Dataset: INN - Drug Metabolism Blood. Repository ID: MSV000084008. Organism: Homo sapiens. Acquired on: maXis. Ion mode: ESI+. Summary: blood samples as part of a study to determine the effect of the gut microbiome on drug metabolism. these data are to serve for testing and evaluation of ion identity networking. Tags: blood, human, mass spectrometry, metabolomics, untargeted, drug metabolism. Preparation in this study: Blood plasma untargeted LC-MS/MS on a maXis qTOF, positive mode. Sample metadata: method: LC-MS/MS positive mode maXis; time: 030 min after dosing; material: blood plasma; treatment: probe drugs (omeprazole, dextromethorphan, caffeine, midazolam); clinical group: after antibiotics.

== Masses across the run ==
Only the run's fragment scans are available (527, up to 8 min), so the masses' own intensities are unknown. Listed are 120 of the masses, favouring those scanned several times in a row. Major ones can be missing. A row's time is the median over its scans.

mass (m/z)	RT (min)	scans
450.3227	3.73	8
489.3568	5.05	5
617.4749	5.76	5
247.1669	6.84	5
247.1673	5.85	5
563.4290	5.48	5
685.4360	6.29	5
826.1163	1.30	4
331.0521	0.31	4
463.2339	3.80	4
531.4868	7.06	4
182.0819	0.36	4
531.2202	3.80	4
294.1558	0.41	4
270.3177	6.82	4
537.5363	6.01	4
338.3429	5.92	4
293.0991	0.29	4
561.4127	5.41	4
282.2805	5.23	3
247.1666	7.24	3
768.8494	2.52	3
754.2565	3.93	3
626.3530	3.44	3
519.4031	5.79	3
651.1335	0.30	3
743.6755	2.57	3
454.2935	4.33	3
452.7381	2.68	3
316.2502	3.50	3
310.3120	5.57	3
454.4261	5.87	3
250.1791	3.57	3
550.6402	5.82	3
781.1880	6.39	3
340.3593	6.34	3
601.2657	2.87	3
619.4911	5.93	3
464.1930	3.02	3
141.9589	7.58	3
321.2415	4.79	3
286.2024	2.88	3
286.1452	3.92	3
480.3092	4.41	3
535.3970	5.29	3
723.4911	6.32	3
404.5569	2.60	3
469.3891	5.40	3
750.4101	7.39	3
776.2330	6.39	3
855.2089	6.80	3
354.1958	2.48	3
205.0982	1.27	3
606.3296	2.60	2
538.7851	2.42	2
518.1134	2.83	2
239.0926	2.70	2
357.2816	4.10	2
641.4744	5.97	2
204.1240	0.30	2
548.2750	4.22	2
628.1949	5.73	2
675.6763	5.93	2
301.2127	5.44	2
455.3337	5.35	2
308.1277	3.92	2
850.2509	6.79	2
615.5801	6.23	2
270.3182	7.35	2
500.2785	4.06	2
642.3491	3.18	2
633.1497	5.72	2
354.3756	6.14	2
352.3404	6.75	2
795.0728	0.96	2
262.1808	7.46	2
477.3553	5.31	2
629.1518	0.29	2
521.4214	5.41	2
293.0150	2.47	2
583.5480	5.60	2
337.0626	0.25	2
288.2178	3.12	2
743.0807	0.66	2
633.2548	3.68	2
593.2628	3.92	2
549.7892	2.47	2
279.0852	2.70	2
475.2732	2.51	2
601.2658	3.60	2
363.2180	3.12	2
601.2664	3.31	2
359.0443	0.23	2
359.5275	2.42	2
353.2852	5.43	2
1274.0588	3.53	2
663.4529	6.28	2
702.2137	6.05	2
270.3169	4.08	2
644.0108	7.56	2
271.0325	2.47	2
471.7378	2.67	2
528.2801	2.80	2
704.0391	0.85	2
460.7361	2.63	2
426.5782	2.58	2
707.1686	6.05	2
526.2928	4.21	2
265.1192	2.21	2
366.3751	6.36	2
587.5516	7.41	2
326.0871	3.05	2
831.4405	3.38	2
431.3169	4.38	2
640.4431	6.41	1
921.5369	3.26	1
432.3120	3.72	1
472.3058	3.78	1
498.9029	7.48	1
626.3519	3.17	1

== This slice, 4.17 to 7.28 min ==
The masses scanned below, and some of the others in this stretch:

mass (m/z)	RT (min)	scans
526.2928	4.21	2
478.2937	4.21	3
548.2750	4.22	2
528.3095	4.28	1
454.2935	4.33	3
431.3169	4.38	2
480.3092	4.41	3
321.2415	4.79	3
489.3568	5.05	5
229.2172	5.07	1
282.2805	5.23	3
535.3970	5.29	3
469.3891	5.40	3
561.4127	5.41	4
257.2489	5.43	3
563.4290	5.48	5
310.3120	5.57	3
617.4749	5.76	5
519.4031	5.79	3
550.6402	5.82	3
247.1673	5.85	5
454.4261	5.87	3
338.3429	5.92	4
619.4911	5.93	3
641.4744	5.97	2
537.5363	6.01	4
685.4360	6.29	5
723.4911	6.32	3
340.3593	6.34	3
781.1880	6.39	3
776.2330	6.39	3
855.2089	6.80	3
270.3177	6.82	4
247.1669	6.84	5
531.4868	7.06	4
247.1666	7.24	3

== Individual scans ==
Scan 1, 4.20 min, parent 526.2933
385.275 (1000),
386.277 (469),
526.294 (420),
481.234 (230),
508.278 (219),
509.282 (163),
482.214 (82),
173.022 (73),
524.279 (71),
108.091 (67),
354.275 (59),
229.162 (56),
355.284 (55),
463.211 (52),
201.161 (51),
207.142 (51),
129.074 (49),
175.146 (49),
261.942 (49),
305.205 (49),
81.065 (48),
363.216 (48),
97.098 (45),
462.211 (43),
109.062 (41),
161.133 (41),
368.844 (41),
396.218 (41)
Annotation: Level 3: LPE 22:6 | C27H44NO7P | [M+H]+.
Assigned peaks: 161.133 C12H17+ | 355.284 C21H39O4+ | 385.275 C25H37O3+ | 481.234 C25H38O7P+ | 508.278 C27H43NO6P+ | 526.294 C27H45NO7P+ precursor

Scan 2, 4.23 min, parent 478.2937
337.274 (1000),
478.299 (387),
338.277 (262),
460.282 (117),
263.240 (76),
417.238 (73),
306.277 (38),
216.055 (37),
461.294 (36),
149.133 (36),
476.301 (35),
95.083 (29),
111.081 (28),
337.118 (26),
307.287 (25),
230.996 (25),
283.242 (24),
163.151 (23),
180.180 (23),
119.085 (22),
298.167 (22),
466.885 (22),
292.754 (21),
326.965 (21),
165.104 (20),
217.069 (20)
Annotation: Lipid: LPE 18:2 (C23H44NO7P, [M+H]+). Double-bond position and branching are not determined.
Assigned peaks: 263.240 C18H31O+ | 337.274 C21H37O3+ | 417.238 C21H38O6P+ | 460.282 C23H43NO6P+

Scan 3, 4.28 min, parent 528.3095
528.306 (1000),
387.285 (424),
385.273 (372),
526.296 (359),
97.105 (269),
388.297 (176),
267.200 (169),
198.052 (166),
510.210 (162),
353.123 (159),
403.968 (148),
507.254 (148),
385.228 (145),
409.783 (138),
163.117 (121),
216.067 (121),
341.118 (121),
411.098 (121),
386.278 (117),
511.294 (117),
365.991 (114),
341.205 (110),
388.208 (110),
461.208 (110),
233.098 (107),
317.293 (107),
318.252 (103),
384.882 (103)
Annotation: Level 3: LPE 22:5 | C27H46NO7P | [M+H]+. The chain is known only by its carbons and double bonds.
Assigned peaks: 198.052 C5H13NO5P+ | 216.067 C12H10NO3+ | 233.098 C17H13O+ | 341.118 C16H22O6P+ | 341.205 C15H34O6P+ | 387.285 C25H39O3+ | 388.297 C21H43NO3P+ | 528.306 C27H47NO7P+ precursor

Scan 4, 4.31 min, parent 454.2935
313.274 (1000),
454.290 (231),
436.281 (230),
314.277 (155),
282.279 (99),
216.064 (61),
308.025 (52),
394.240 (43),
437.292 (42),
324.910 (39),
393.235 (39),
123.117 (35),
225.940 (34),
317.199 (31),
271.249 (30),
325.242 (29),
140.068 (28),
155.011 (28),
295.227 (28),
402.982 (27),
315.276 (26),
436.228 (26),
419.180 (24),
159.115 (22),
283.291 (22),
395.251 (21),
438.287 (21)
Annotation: Level 3: LPE 16:0 | C21H44NO7P | [M+H]+. The spectrum gives chain length, not branching or attachment site.
Assigned peaks: 282.279 C18H36NO+ | 313.274 C19H37O3+ | 394.240 C18H37NO6P+ | 436.281 C21H43NO6P+ | 454.290 C21H45NO7P+ precursor

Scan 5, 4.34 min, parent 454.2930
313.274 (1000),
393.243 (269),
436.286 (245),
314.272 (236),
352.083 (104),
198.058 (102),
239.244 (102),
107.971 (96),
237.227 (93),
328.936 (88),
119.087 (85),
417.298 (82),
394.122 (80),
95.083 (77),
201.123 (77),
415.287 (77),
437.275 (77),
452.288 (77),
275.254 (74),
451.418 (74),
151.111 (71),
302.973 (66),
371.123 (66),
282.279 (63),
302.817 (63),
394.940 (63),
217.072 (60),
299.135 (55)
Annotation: Fragments are those of a lysophosphatidylethanolamine. Mass fits LPE 16:0, C21H44NO7P, as [M+H]+. Branching and the place of the chain on the backbone are not determined.
Assigned peaks: 119.087 C9H11+ | 151.111 C10H15O+ | 282.279 C18H36NO+ | 313.274 C19H37O3+ | 393.243 C19H38O6P+ | 436.286 C21H43NO6P+

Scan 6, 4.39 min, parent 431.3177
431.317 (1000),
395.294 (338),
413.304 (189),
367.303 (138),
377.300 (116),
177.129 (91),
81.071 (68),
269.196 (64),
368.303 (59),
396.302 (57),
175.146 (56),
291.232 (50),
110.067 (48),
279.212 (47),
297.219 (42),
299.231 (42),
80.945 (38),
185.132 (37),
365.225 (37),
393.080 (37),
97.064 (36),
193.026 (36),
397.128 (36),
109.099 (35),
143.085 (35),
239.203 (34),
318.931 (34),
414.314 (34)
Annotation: Composition C27H43O4+; not identified further. (p = 0.94).
Assigned peaks: 81.071 C6H9+ | 97.064 C6H9O+ | 109.099 C8H13+ | 143.085 C11H11+ | 175.146 C13H19+ | 177.129 C12H17O+ | 185.132 C14H17+ | 239.203 C15H27O2+ | 291.232 C19H31O2+ | 297.219 C21H29O+ | 367.303 C26H39O+ | 395.294 C27H39O2+ | 413.304 C27H41O3+ | 431.317 C27H43O4+ precursor

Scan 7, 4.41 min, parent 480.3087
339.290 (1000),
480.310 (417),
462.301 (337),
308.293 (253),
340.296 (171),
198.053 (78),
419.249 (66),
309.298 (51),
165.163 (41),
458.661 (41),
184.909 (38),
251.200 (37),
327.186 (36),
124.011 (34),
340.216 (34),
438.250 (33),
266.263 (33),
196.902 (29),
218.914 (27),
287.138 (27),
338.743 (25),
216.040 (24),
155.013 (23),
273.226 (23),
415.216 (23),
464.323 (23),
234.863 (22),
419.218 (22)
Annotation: Fragments are those of a lysophosphatidylethanolamine. Mass fits LPE 18:1, C23H46NO7P, as [M+H]+. Double-bond position and branching are not determined.
Assigned peaks: 165.163 C12H21+ | 308.293 C20H38NO+ | 339.290 C21H39O3+ | 462.301 C23H45NO6P+ | 480.310 C23H47NO7P+ precursor

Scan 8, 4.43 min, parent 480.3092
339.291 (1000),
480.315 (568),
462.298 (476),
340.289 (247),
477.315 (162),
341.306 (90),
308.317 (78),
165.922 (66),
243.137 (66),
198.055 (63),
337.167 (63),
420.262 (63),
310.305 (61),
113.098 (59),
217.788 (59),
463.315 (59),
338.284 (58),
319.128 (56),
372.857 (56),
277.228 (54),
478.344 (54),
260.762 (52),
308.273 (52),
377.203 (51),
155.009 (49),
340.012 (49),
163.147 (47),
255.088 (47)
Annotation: LPE 18:1, C23H46NO7P, [M+H]+; lysophosphatidylethanolamine by its class-specific fragments. Double-bond position and branching are not determined.
Assigned peaks: 113.098 C7H13O+ | 155.009 C3H8O5P+ | 163.147 C12H19+ | 338.284 C17H41NO3P+ | 339.291 C21H39O3+ | 341.306 C21H41O3+ | 462.298 C23H45NO6P+

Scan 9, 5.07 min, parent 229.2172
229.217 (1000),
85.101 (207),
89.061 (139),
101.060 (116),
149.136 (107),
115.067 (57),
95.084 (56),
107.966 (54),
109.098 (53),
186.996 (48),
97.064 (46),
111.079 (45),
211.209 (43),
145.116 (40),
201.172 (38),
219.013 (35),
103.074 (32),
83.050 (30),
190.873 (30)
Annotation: Likely formula C14H28O2 ([M+H]+, ion C14H29O2+). (p = 0.91). Class: Fatty Acyls.
Structure candidates for C14H28O2 [M+H]+, most likely first: Myristic acid, CCCCCCCCCCCCCC(=O)O: 0.05 | Ethyl dodecanoate, CCCCCCCCCCCC(=O)OCC: 0.04 | something else: 0.91
Assigned peaks: 83.050 C5H7O+ | 85.101 C6H13+ | 95.084 C7H11+ | 97.064 C6H9O+ | 101.060 C5H9O2+ | 103.074 C5H11O2+ | 111.079 C7H11O+ | 229.217 C14H29O2+ precursor

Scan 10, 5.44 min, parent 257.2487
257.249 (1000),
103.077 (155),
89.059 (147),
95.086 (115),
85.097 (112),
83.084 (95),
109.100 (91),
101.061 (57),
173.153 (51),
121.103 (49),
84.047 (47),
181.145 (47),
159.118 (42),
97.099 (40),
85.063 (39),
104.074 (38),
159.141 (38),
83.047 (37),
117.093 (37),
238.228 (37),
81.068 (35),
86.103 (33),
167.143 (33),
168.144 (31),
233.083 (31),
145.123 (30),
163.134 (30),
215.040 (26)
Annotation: Composition C16H33O2+; not identified further. (p = 0.99).
Structure candidates for C16H32O2 [M+H]+, most likely first: Methyl pentadecanoate, CCCCCCCCCCCCCCC(=O)OC: 0.11 | something else: 0.89
Assigned peaks: 81.068 C6H9+ | 83.084 C6H11+ | 85.063 C5H9O+ | 95.086 C7H11+ | 101.061 C5H9O2+ | 103.077 C5H11O2+ | 109.100 C8H13+ | 121.103 C9H13+ | 145.123 C8H17O2+ | 173.153 C10H21O2+ | 257.249 C16H33O2+ precursor

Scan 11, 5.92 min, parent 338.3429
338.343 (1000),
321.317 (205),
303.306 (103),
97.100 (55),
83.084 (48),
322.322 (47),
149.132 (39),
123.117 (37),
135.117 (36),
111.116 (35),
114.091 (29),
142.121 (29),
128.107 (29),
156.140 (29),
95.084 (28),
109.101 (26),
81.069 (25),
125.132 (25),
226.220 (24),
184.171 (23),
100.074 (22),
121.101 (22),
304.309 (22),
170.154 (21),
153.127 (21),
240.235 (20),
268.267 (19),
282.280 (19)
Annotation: [M+H]+ of FA 22:1 amide, C22H43NO; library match, given at the level the spectrum supports. Double-bond position and branching are not determined. (fatty acid amide).
Assigned peaks: 81.069 C6H9+ | 83.084 C6H11+ | 95.084 C7H11+ | 97.100 C7H13+ | 100.074 C5H10NO+ | 109.101 C8H13+ | 111.116 C8H15+ | 114.091 C6H12NO+ | 121.101 C9H13+ | 123.117 C9H15+ | 125.132 C9H17+ | 128.107 C7H14NO+ | 135.117 C10H15+ | 142.121 C8H16NO+ | 149.132 C11H17+ | 153.127 C10H17O+ | 156.140 C9H18NO+ | 170.154 C10H20NO+ | 184.171 C11H22NO+ | 240.235 C15H30NO+ | 268.267 C17H34NO+ | 282.280 C18H36NO+ | 303.306 C22H39+ | 321.317 C22H41O+ | 338.343 C22H44NO+ precursor

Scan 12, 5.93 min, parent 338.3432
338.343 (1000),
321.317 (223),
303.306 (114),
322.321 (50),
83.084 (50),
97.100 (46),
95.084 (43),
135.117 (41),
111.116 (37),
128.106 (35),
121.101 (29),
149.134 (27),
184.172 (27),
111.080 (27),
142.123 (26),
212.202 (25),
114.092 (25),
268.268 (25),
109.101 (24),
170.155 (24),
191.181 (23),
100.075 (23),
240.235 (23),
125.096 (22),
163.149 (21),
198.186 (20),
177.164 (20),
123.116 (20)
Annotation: Lipid FA 22:1 amide (C22H43NO, [M+H]+), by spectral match. Double-bond position and branching are not determined. (fatty acid amide).
Assigned peaks: 83.084 C6H11+ | 95.084 C7H11+ | 97.100 C7H13+ | 100.075 C5H10NO+ | 109.101 C8H13+ | 111.080 C7H11O+ | 111.116 C8H15+ | 114.092 C6H12NO+ | 121.101 C9H13+ | 123.116 C9H15+ | 125.096 C8H13O+ | 128.106 C7H14NO+ | 135.117 C10H15+ | 142.123 C8H16NO+ | 149.134 C11H17+ | 163.149 C12H19+ | 170.155 C10H20NO+ | 177.164 C13H21+ | 184.172 C11H22NO+ | 198.186 C12H24NO+ | 212.202 C13H26NO+ | 240.235 C15H30NO+ | 303.306 C22H39+ | 321.317 C22H41O+ | 338.343 C22H44NO+ precursor

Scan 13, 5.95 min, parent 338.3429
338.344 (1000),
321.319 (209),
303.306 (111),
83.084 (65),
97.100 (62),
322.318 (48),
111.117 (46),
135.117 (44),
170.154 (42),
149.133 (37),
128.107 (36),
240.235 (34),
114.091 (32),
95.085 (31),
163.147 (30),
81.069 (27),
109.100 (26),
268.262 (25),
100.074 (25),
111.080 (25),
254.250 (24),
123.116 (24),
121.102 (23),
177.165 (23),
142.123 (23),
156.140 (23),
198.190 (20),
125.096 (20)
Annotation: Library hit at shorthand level: FA 22:1 amide | C22H43NO | [M+H]+. (fatty acid amide).
Assigned peaks: 81.069 C6H9+ | 83.084 C6H11+ | 95.085 C7H11+ | 97.100 C7H13+ | 100.074 C5H10NO+ | 109.100 C8H13+ | 111.080 C7H11O+ | 111.117 C8H15+ | 114.091 C6H12NO+ | 121.102 C9H13+ | 123.116 C9H15+ | 125.096 C8H13O+ | 128.107 C7H14NO+ | 135.117 C10H15+ | 142.123 C8H16NO+ | 149.133 C11H17+ | 156.140 C9H18NO+ | 163.147 C12H19+ | 170.154 C10H20NO+ | 177.165 C13H21+ | 240.235 C15H30NO+ | 254.250 C16H32NO+ | 268.262 C17H34NO+ | 303.306 C22H39+ | 321.319 C22H41O+ | 338.344 C22H44NO+ precursor

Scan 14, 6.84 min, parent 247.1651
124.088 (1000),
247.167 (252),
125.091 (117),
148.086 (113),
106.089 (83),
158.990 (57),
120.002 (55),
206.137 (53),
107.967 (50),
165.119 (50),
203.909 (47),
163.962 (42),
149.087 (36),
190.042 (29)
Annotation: Composition C12H19N6+; not identified further. (p = 0.97).
Assigned peaks: 124.088 C6H10N3+ | 148.086 C8H10N3+ | 247.167 C12H19N6+ precursor

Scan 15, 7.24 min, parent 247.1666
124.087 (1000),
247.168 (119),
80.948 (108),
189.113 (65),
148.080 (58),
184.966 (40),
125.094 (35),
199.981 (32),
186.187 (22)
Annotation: Composition C12H19N6+; not identified further. (p = 0.92).
Assigned peaks: 124.087 C6H10N3+ | 189.113 C10H13N4+ | 247.168 C12H19N6+ precursor

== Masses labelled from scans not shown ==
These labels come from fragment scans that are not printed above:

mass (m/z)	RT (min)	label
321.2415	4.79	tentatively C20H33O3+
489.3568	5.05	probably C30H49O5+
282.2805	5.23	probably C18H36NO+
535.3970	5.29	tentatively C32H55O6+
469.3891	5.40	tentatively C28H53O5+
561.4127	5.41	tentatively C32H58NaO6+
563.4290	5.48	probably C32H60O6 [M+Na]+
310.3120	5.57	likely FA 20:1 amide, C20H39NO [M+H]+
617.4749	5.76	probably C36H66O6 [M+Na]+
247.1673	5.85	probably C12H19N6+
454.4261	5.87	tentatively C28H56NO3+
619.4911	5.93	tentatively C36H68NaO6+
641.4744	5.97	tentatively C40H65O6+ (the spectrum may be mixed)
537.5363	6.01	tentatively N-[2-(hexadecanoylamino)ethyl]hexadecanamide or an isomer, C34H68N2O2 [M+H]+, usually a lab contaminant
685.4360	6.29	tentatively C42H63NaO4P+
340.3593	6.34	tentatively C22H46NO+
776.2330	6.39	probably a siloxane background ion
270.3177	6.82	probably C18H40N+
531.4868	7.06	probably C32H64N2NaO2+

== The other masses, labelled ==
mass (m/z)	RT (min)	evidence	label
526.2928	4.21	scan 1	LPE 22:6, C27H44NO7P [M+H]+
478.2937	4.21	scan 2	LPE 18:2, C23H44NO7P [M+H]+
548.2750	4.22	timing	probably [M+Na]+ of the molecule that gives 526.2928 (LPE 22:6)
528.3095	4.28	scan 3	LPE 22:5, C27H46NO7P [M+H]+
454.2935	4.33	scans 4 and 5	LPE 16:0, C21H44NO7P [M+H]+
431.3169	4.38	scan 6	C27H43O4+
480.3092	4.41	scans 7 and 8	LPE 18:1, C23H46NO7P [M+H]+
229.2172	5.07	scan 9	probably C14H28O2 [M+H]+
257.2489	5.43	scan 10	C16H33O2+
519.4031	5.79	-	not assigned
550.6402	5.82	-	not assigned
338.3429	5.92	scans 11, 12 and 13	putatively FA 22:1 amide, C22H43NO [M+H]+, usually a lab contaminant
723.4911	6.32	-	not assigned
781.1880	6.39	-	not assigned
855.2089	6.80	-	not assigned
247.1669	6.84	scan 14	C12H19N6+
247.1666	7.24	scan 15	C12H19N6+

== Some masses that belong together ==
- At 4.21 min, 2 masses probably come from one molecule, LPE 22:6 (C27H44NO7P): 526.2928 [M+H]+ and 548.2750 [M+Na]+.